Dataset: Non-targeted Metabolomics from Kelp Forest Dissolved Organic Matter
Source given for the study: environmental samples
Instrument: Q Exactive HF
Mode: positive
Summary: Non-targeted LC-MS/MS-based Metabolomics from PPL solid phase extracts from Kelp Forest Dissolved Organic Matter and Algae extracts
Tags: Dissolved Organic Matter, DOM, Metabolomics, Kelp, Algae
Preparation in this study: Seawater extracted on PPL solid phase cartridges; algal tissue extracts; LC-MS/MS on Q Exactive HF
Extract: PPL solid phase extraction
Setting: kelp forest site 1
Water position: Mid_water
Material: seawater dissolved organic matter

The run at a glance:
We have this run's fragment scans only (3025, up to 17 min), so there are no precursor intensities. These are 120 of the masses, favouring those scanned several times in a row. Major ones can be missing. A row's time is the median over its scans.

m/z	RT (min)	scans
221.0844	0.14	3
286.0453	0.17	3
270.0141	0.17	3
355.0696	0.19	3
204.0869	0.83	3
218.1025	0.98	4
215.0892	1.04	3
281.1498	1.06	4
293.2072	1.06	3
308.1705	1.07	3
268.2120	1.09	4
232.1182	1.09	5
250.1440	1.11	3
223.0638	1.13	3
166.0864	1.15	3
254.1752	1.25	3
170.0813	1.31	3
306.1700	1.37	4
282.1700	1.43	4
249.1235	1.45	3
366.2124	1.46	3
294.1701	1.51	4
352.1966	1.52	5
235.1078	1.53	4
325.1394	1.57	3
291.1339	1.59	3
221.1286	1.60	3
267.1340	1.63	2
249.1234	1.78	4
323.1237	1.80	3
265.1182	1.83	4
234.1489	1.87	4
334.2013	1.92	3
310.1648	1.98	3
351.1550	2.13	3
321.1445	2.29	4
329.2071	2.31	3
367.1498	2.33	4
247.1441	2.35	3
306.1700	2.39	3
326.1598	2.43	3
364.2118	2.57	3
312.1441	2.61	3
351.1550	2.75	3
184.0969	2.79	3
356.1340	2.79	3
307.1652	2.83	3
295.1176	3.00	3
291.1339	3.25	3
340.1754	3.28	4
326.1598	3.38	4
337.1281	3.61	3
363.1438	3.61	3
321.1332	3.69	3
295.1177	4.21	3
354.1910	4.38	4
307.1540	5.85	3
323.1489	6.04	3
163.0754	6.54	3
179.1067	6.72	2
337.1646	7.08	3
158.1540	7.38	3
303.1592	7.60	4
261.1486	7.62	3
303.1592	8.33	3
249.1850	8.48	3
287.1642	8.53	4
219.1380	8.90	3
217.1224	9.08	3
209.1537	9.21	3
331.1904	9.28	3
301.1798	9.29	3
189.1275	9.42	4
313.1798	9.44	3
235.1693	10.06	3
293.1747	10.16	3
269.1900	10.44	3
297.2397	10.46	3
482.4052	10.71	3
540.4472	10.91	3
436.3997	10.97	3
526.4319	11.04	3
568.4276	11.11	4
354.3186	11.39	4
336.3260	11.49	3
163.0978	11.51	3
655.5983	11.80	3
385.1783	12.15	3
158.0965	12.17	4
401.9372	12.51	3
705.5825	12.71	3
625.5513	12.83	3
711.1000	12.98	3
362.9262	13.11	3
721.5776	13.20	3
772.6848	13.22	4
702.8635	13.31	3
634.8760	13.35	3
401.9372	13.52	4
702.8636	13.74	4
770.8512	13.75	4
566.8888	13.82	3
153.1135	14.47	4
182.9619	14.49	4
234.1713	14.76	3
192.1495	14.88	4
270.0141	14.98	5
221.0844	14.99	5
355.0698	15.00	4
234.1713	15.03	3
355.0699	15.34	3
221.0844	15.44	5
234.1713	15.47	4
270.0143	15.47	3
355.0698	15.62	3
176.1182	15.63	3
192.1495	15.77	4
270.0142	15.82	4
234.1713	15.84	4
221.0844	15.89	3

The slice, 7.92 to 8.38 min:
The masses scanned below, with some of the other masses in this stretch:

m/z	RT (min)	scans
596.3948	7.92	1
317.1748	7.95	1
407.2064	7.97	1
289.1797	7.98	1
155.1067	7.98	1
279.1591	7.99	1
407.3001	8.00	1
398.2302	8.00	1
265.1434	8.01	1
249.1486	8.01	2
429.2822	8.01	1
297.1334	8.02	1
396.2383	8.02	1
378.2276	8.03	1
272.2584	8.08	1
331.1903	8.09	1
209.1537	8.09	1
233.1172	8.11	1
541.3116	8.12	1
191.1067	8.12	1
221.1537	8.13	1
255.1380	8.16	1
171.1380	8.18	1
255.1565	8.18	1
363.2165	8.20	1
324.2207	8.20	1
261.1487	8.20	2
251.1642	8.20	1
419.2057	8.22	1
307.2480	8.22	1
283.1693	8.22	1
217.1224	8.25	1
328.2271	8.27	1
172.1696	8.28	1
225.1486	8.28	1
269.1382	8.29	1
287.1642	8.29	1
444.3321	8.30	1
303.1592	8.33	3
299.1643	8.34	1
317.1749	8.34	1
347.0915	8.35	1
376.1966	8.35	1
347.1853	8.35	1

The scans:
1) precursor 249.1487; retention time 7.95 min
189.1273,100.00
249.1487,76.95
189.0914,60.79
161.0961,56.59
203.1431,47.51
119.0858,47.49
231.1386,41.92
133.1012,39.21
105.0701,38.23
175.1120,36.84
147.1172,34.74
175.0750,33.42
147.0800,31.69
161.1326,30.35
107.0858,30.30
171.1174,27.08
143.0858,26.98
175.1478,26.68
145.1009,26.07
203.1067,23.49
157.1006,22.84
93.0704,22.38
C15H21O3+; most likely C15H20O3 as [M+H]+. No structure assigned. (p = 0.84).
Annotated peaks: 93.0704 C7H9+ | 105.0701 C8H9+ | 107.0858 C8H11+ | 119.0858 C9H11+ | 133.1012 C10H13+ | 143.0858 C11H11+ | 145.1009 C11H13+ | 147.0800 C10H11O+ | 147.1172 C11H15+ | 157.1006 C12H13+ (C3H8O3 lost) | 161.0961 C11H13O+ (C4H8O2 lost) | 161.1326 C12H17+ (C3H4O3 lost) | 171.1174 C13H15+ (C2H6O3 lost) | 175.0750 C11H11O2+ (C4H10O lost) | 175.1120 C12H15O+ (C3H6O2 lost) | 175.1478 C13H19+ (C2H2O3 lost) | 189.0914 C12H13O2+ (C3H8O lost) | 189.1273 C13H17O+ (C2H4O2 lost) | 203.1067 C13H15O2+ (C2H6O lost) | 203.1431 C14H19O+ (CH2O2 lost) | 231.1386 C15H19O2+ (H2O lost) | 249.1487 precursor

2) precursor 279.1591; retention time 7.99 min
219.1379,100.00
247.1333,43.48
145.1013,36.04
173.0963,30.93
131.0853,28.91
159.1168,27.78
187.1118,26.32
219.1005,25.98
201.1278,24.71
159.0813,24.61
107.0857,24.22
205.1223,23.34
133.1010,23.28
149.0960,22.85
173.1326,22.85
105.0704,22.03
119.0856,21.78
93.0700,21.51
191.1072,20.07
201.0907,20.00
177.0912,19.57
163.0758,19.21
Ion formula C16H23O4+; adduct and structure open. (p = 1.00).
Annotated peaks: 93.0700 C7H9+ | 105.0704 C8H9+ | 107.0857 C8H11+ | 119.0856 C9H11+ | 131.0853 C10H11+ | 133.1010 C10H13+ | 145.1013 C11H13+ | 149.0960 C10H13O+ | 159.0813 C11H11O+ | 159.1168 C12H15+ | 163.0758 C10H11O2+ | 173.0963 C12H13O+ | 173.1326 C13H17+ | 177.0912 C11H13O2+ | 187.1118 C13H15O+ (C3H8O3 lost) | 191.1072 C12H15O2+ (C4H8O2 lost) | 201.0907 C13H13O2+ | 201.1278 C14H17O+ (C2H6O3 lost) | 205.1223 C13H17O2+ (C3H6O2 lost) | 219.1379 C14H19O2+ (C2H4O2 lost) | 247.1333 C15H19O3+ (CH4O lost)

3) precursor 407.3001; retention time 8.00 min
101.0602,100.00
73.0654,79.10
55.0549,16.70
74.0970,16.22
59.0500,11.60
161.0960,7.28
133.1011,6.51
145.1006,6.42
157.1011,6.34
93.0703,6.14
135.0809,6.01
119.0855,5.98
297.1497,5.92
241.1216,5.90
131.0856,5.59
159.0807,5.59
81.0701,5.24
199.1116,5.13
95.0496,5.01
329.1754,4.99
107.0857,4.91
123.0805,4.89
Low-mass fragments fit 157.1011 C12H13+, 135.0809 C9H11O+, 133.1011 C10H13+, 131.0856 C10H11+, 119.0855 C9H11+, 101.0602 C5H9O2+, 95.0496 C6H7O+, 93.0703 C7H9+, 81.0701 C6H9+, 74.0970 C4H12N+, 73.0654 C4H9O+.

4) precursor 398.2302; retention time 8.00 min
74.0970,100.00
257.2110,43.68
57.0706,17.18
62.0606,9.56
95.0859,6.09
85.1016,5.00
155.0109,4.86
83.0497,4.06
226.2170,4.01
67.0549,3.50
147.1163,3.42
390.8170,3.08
LPE 12:0, C17H36NO7P, [M+H]+; lysophosphatidylethanolamine by its class-specific fragments.
Annotated peaks: 57.0706 C4H9+ | 62.0606 C2H8NO+ | 74.0970 C4H12N+ | 83.0497 C5H7O+ | 85.1016 C6H13+ | 95.0859 C7H11+ | 155.0109 C3H8O5P+ | 226.2170 C14H28NO+ | 257.2110 C15H29O3+

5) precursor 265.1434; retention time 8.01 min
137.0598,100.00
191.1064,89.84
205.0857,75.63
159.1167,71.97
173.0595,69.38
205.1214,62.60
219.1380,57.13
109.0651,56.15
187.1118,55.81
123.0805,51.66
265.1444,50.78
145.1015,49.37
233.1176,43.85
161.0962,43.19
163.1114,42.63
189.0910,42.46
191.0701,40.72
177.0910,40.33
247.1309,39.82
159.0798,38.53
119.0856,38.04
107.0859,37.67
Ion formula C15H21O4+; adduct and structure open. (p = 1.00).
Annotated peaks: 107.0859 C8H11+ | 109.0651 C7H9O+ | 119.0856 C9H11+ | 123.0805 C8H11O+ | 137.0598 C8H9O2+ | 145.1015 C11H13+ | 159.1167 C12H15+ | 161.0962 C11H13O+ | 163.1114 C11H15O+ | 177.0910 C11H13O2+ (C4H8O2 lost) | 187.1118 C13H15O+ (C2H6O3 lost) | 189.0910 C12H13O2+ (C3H8O2 lost) | 191.0701 C11H11O3+ (C4H10O lost) | 191.1064 C12H15O2+ (C3H6O2 lost) | 205.0857 C12H13O3+ (C3H8O lost) | 219.1380 C14H19O2+ (CH2O2 lost) | 233.1176 C14H17O3+ (CH4O lost) | 265.1444 precursor

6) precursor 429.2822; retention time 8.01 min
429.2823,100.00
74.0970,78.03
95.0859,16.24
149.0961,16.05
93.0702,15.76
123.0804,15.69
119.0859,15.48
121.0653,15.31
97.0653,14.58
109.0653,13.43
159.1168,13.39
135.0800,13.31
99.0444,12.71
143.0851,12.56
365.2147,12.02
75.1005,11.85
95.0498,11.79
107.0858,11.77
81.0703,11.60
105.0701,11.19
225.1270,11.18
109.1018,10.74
Low-mass fragments fit 159.1168 C12H15+, 149.0961 C10H13O+, 123.0804 C8H11O+, 121.0653 C8H9O+, 119.0859 C9H11+, 109.1018 C8H13+, 109.0653 C7H9O+, 107.0858 C8H11+, 105.0701 C8H9+, 99.0444 C5H7O2+, 97.0653 C6H9O+, 95.0859 C7H11+, 95.0498 C6H7O+, 93.0702 C7H9+, 81.0703 C6H9+, 74.0970 C4H12N+.

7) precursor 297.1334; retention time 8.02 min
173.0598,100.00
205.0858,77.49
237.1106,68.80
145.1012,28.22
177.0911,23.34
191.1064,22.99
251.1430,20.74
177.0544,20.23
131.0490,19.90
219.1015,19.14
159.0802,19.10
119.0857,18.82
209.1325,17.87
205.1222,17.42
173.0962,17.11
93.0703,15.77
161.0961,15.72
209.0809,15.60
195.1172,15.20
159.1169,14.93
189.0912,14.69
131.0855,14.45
Low-mass fragments fit 161.0961 C11H13O+, 159.1169 C12H15+, 145.1012 C11H13+, 131.0855 C10H11+, 131.0490 C9H7O+, 119.0857 C9H11+, 93.0703 C7H9+.

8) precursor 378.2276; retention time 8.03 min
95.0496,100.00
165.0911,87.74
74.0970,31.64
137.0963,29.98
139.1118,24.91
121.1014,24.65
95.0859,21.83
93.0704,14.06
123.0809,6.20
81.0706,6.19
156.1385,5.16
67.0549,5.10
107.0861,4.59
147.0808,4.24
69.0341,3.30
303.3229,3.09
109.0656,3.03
Ion formula C21H32NO5+; adduct and structure open. (p = 1.00).
Annotated peaks: 67.0549 C5H7+ | 74.0970 C4H12N+ | 81.0706 C6H9+ | 93.0704 C7H9+ | 95.0496 C6H7O+ | 95.0859 C7H11+ | 107.0861 C8H11+ | 121.1014 C9H13+ | 123.0809 C8H11O+ | 137.0963 C9H13O+ | 139.1118 C9H15O+ | 147.0808 C10H11O+ | 156.1385 C9H18NO+ | 165.0911 C10H13O2+

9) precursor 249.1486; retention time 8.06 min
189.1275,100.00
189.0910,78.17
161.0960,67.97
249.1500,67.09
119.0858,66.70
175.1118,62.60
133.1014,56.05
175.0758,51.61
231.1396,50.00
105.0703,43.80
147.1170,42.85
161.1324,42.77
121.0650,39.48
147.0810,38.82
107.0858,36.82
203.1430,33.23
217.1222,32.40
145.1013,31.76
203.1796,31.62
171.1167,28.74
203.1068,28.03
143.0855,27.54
C15H21O3+; most likely C15H20O3 as [M+H]+. No structure assigned. (p = 0.83).
Annotated peaks: 105.0703 C8H9+ | 107.0858 C8H11+ | 119.0858 C9H11+ | 121.0650 C8H9O+ | 133.1014 C10H13+ | 143.0855 C11H11+ | 145.1013 C11H13+ | 147.0810 C10H11O+ | 147.1170 C11H15+ | 161.0960 C11H13O+ (C4H8O2 lost) | 161.1324 C12H17+ (C3H4O3 lost) | 171.1167 C13H15+ (C2H6O3 lost) | 175.0758 C11H11O2+ (C4H10O lost) | 175.1118 C12H15O+ (C3H6O2 lost) | 189.0910 C12H13O2+ (C3H8O lost) | 189.1275 C13H17O+ (C2H4O2 lost) | 203.1068 C13H15O2+ (C2H6O lost) | 203.1430 C14H19O+ (CH2O2 lost) | 217.1222 C14H17O2+ (CH4O lost) | 249.1500 precursor

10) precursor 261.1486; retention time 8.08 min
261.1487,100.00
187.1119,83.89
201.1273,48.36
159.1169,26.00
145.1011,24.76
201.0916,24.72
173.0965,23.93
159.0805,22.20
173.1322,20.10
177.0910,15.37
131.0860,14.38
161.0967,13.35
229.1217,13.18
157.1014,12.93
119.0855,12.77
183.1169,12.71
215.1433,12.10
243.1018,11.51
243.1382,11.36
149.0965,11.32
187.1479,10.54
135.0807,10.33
Ion formula C16H21O3+; adduct and structure open. (p = 1.00).
Annotated peaks: 119.0855 C9H11+ | 131.0860 C10H11+ | 135.0807 C9H11O+ | 145.1011 C11H13+ | 149.0965 C10H13O+ | 157.1014 C12H13+ | 159.0805 C11H11O+ | 159.1169 C12H15+ | 161.0967 C11H13O+ | 173.0965 C12H13O+ (C4H8O2 lost) | 173.1322 C13H17+ (C3H4O3 lost) | 177.0910 C11H13O2+ (C5H8O lost) | 183.1169 C14H15+ (C2H6O3 lost) | 187.1119 C13H15O+ (C3H6O2 lost) | 187.1479 C14H19+ (C2H2O3 lost) | 201.0916 C13H13O2+ (C3H8O lost) | 201.1273 C14H17O+ (C2H4O2 lost) | 215.1433 C15H19O+ (CH2O2 lost) | 243.1382 C16H19O2+ (H2O lost) | 261.1487 precursor

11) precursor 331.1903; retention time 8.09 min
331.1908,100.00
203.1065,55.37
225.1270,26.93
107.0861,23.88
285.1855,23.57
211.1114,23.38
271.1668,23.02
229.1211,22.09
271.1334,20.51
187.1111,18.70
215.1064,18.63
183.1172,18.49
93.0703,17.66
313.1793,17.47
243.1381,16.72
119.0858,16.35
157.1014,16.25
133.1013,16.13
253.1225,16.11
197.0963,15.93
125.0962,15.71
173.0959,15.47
Ion formula C20H27O4+; adduct and structure open. (p = 0.99).
Annotated peaks: 93.0703 C7H9+ | 107.0861 C8H11+ | 119.0858 C9H11+ | 125.0962 C8H13O+ | 133.1013 C10H13+ | 157.1014 C12H13+ | 173.0959 C12H13O+ | 183.1172 C14H15+ | 197.0963 C14H13O+ | 203.1065 C13H15O2+ | 211.1114 C15H15O+ | 215.1064 C14H15O2+ | 225.1270 C16H17O+ | 243.1381 C16H19O2+ (C4H8O2 lost) | 253.1225 C17H17O2+ | 271.1334 C17H19O3+ (C3H8O lost) | 285.1855 C19H25O2+ (CH2O2 lost) | 331.1908 precursor

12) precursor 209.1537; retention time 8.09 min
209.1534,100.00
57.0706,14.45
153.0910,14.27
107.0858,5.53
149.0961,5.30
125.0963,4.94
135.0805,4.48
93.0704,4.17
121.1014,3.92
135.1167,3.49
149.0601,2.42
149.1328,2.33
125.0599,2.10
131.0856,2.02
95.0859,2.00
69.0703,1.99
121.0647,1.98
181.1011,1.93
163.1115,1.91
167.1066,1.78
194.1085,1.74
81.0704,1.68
Ion formula C13H21O2+; adduct and structure open. (p = 1.00).
Annotated peaks: 57.0706 C4H9+ | 69.0703 C5H9+ | 81.0704 C6H9+ | 93.0704 C7H9+ | 95.0859 C7H11+ | 107.0858 C8H11+ | 121.0647 C8H9O+ (C5H12O lost) | 121.1014 C9H13+ (C4H8O2 lost) | 125.0599 C7H9O2+ (C6H12 lost) | 125.0963 C8H13O+ (C5H8O lost) | 131.0856 C10H11+ | 135.0805 C9H11O+ (C4H10O lost) | 135.1167 C10H15+ (C3H6O2 lost) | 149.0961 C10H13O+ (C3H8O lost) | 149.1328 C11H17+ (C2H4O2 lost) | 153.0910 C9H13O2+ (C4H8 lost) | 163.1115 C11H15O+ (C2H6O lost) | 167.1066 C10H15O2+ (C3H6 lost) | 209.1534 precursor

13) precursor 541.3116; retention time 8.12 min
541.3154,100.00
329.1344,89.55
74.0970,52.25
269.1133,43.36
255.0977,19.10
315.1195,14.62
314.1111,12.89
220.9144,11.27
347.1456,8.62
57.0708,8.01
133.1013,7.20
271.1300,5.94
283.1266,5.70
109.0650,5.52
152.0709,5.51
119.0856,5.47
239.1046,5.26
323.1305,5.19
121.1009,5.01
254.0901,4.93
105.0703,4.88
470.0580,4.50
Low-mass fragments fit 152.0709 C8H10NO2+, 133.1013 C10H13+, 119.0856 C9H11+, 109.0650 C7H9O+, 105.0703 C8H9+, 74.0970 C4H12N+. Candidate ion formulas, none certain: C27H45N2O9+, score 0.44.

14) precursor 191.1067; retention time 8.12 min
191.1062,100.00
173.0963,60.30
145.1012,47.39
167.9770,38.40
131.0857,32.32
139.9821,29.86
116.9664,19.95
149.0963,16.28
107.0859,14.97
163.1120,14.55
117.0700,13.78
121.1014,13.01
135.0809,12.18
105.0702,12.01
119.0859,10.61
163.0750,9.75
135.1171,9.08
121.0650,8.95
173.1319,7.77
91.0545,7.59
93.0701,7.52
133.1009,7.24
Ion formula C12H15O2+; adduct and structure open. (p = 1.00).
Annotated peaks: 91.0545 C7H7+ | 93.0701 C7H9+ (C5H6O2 lost) | 105.0702 C8H9+ (C4H6O2 lost) | 107.0859 C8H11+ (C4H4O2 lost) | 117.0700 C9H9+ (C3H6O2 lost) | 119.0859 C9H11+ (C3H4O2 lost) | 121.0650 C8H9O+ (C4H6O lost) | 121.1014 C9H13+ (C3H2O2 lost) | 131.0857 C10H11+ (C2H4O2 lost) | 133.1009 C10H13+ (C2H2O2 lost) | 135.0809 C9H11O+ (C3H4O lost) | 135.1171 C10H15+ (C2O2 lost) | 145.1012 C11H13+ (CH2O2 lost) | 149.0963 C10H13O+ (C2H2O lost) | 163.0750 C10H11O2+ (C2H4 lost) | 163.1120 C11H15O+ (CO lost) | 173.0963 C12H13O+ (H2O lost) | 191.1062 precursor

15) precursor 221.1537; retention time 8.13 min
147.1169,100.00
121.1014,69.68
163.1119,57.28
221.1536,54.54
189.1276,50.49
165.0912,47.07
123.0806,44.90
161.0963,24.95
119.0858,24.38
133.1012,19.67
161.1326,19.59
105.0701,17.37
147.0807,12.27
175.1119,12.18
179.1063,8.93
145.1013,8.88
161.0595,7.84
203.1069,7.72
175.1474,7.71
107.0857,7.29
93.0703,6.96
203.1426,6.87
Ion formula C14H21O2+; adduct and structure open. (p = 1.00).
Annotated peaks: 93.0703 C7H9+ | 105.0701 C8H9+ | 107.0857 C8H11+ | 119.0858 C9H11+ | 121.1014 C9H13+ | 123.0806 C8H11O+ (C6H10O lost) | 133.1012 C10H13+ (C4H8O2 lost) | 145.1013 C11H13+ (C3H8O2 lost) | 147.0807 C10H11O+ (C4H10O lost) | 147.1169 C11H15+ (C3H6O2 lost) | 161.0963 C11H13O+ (C3H8O lost) | 161.1326 C12H17+ (C2H4O2 lost) | 163.1119 C11H15O+ (C3H6O lost) | 165.0912 C10H13O2+ (C4H8 lost) | 175.1119 C12H15O+ (C2H6O lost) | 179.1063 C11H15O2+ (C3H6 lost) | 189.1276 C13H17O+ (CH4O lost) | 221.1536 precursor

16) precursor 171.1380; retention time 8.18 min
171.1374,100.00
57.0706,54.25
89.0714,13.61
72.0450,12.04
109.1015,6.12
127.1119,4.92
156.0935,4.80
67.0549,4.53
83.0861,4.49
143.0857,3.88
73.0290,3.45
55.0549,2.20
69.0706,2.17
[M+H-H2O]+ of C10H20O3; best candidate, uncertain: 2-hydroxyethyl octanoate, CCCCCCCC(=O)OCCO. (p = 0.53).
Annotated peaks: 55.0549 C4H7+ | 57.0706 C4H9+ | 67.0549 C5H7+ | 73.0290 C3H5O2+ (C7H14 lost) | 83.0861 C6H11+ (C4H8O2 lost) | 109.1015 C8H13+ (C2H6O2 lost) | 127.1119 C8H15O+ (C2H4O lost) | 171.1374 precursor
Chance of each structure for C10H20O3 [M+H-H2O]+: 2-hydroxyethyl octanoate, CCCCCCCC(=O)OCCO, p=53% | not listed, p=47%

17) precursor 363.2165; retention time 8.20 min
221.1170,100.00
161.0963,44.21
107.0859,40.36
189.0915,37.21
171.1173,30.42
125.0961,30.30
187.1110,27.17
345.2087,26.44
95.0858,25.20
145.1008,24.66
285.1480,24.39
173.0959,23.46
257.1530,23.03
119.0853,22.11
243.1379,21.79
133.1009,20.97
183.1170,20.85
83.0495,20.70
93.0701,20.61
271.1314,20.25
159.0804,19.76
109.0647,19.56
C21H31O5+; most likely C21H30O5 as [M+H]+. No structure assigned. (p = 0.84).
Annotated peaks: 83.0495 C5H7O+ | 93.0701 C7H9+ | 95.0858 C7H11+ | 107.0859 C8H11+ | 109.0647 C7H9O+ | 119.0853 C9H11+ | 125.0961 C8H13O+ | 133.1009 C10H13+ | 145.1008 C11H13+ | 159.0804 C11H11O+ | 161.0963 C11H13O+ | 171.1173 C13H15+ | 173.0959 C12H13O+ | 183.1170 C14H15+ | 189.0915 C12H13O2+ | 221.1170 C13H17O3+ | 243.1379 C16H19O2+

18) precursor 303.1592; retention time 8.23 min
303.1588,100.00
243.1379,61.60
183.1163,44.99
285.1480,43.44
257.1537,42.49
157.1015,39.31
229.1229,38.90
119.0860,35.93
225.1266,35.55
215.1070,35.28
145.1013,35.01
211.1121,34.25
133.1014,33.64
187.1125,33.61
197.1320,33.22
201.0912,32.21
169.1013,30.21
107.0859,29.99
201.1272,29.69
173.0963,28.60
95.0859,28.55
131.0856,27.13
Ion formula probably C18H23O4+. (p = 0.83).
Annotated peaks: 95.0859 C7H11+ | 107.0859 C8H11+ | 119.0860 C9H11+ | 131.0856 C10H11+ | 133.1014 C10H13+ | 145.1013 C11H13+ | 157.1015 C12H13+ | 169.1013 C13H13+ | 173.0963 C12H13O+ | 183.1163 C14H15+ | 187.1125 C13H15O+ | 197.1320 C15H17+ | 201.0912 C13H13O2+ | 201.1272 C14H17O+ | 211.1121 C15H15O+ (C3H8O3 lost) | 215.1070 C14H15O2+ (C4H8O2 lost) | 229.1229 C15H17O2+ (C3H6O2 lost) | 243.1379 C16H19O2+ (C2H4O2 lost) | 257.1537 C17H21O2+ (CH2O2 lost) | 303.1588 precursor

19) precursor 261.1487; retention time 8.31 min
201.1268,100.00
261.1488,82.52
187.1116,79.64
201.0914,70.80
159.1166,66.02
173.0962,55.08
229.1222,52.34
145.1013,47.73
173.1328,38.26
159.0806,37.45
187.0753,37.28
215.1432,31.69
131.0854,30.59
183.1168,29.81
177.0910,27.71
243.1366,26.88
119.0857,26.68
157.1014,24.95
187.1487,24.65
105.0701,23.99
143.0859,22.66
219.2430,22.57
Ion formula C16H21O3+; adduct and structure open. (p = 1.00).
Annotated peaks: 105.0701 C8H9+ | 119.0857 C9H11+ | 131.0854 C10H11+ | 143.0859 C11H11+ | 145.1013 C11H13+ | 157.1014 C12H13+ | 159.0806 C11H11O+ | 159.1166 C12H15+ | 173.0962 C12H13O+ (C4H8O2 lost) | 173.1328 C13H17+ (C3H4O3 lost) | 177.0910 C11H13O2+ (C5H8O lost) | 183.1168 C14H15+ (C2H6O3 lost) | 187.0753 C12H11O2+ (C4H10O lost) | 187.1116 C13H15O+ (C3H6O2 lost) | 187.1487 C14H19+ (C2H2O3 lost) | 201.0914 C13H13O2+ (C3H8O lost) | 215.1432 C15H19O+ (CH2O2 lost) | 229.1222 C15H17O2+ (CH4O lost) | 261.1488 precursor

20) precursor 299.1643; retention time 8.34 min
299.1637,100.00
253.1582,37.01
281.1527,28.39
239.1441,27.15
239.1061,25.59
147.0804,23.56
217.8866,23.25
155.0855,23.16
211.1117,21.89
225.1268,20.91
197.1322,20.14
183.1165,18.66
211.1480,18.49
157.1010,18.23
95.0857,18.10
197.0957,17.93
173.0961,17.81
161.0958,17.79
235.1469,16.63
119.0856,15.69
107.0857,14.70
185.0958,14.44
Ion formula C19H23O3+; adduct and structure open. (p = 0.99).
Annotated peaks: 95.0857 C7H11+ | 107.0857 C8H11+ | 119.0856 C9H11+ | 147.0804 C10H11O+ | 155.0855 C12H11+ | 157.1010 C12H13+ | 161.0958 C11H13O+ | 173.0961 C12H13O+ | 183.1165 C14H15+ | 185.0958 C13H13O+ | 197.0957 C14H13O+ | 197.1322 C15H17+ | 211.1117 C15H15O+ (C4H8O2 lost) | 211.1480 C16H19+ (C3H4O3 lost) | 239.1441 C17H19O+ (C2H4O2 lost) | 299.1637 precursor

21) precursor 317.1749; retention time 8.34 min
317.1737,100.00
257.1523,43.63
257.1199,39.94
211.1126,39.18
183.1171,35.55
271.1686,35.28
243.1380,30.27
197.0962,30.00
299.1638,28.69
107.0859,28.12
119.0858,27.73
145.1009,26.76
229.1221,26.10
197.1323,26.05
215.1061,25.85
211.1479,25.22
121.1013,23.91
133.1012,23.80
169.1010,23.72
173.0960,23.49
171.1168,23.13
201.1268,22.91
Ion formula C19H25O4+; adduct and structure open. (p = 1.00).
Annotated peaks: 107.0859 C8H11+ | 119.0858 C9H11+ | 121.1013 C9H13+ | 133.1012 C10H13+ | 145.1009 C11H13+ | 169.1010 C13H13+ | 171.1168 C13H15+ | 173.0960 C12H13O+ | 183.1171 C14H15+ | 197.0962 C14H13O+ | 197.1323 C15H17+ | 211.1126 C15H15O+ | 211.1479 C16H19+ | 229.1221 C15H17O2+ (C4H8O2 lost) | 243.1380 C16H19O2+ (C3H6O2 lost) | 317.1737 precursor

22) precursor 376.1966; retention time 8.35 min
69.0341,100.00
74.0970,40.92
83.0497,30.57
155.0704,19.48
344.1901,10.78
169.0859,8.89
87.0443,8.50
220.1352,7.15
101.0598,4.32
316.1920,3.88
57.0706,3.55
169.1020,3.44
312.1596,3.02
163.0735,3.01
Ion formula probably C17H30NO8+. (p = 0.81).
Annotated peaks: 69.0341 C4H5O+ | 74.0970 C4H12N+ | 83.0497 C5H7O+ | 87.0443 C4H7O2+ | 101.0598 C5H9O2+ | 155.0704 C8H11O3+ | 169.0859 C9H13O3+

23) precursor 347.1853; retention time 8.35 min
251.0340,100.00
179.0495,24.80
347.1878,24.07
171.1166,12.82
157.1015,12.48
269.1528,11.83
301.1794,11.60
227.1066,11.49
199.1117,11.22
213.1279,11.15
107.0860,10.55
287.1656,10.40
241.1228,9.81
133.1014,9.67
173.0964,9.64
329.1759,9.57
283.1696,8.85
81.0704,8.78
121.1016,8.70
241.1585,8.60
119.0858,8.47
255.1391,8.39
Ion formula C20H27O5+; adduct and structure open.

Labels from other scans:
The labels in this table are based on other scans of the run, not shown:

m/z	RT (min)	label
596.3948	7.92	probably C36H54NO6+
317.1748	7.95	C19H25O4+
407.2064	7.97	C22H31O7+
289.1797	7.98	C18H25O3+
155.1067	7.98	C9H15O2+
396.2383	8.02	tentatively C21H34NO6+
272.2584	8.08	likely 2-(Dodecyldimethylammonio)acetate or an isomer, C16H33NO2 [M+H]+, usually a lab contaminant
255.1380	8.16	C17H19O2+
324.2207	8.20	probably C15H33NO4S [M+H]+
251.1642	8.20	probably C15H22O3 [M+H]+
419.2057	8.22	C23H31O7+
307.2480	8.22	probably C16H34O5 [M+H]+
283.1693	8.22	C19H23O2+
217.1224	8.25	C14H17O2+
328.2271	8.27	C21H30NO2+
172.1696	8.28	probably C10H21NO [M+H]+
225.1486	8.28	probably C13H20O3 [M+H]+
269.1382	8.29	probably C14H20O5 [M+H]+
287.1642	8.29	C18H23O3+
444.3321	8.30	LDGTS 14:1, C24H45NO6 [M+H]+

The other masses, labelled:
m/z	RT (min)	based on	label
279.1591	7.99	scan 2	C16H23O4+
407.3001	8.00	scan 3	unassigned
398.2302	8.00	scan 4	LPE 12:0, C17H36NO7P [M+H]+
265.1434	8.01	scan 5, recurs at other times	C15H21O4+ (perhaps background, or a peak's tail)
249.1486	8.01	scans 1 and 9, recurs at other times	probably C15H20O3 [M+H]+ (perhaps background, or a peak's tail)
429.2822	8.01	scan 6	unassigned
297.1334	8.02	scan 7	unassigned
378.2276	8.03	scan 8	C21H32NO5+
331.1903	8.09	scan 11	C20H27O4+
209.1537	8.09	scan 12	C13H21O2+
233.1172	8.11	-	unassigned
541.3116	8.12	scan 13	unassigned
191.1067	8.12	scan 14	C12H15O2+
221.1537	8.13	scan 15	C14H21O2+
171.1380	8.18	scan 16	tentatively 2-hydroxyethyl octanoate, C10H20O3 [M+H-H2O]+
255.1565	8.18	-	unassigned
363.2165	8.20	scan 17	probably C21H30O5 [M+H]+
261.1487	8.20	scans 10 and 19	C16H21O3+
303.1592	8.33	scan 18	tentatively C18H23O4+
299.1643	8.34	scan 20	C19H23O3+
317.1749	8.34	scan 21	C19H25O4+
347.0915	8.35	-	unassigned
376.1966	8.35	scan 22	tentatively C17H30NO8+
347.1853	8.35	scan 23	probably C20H27O5+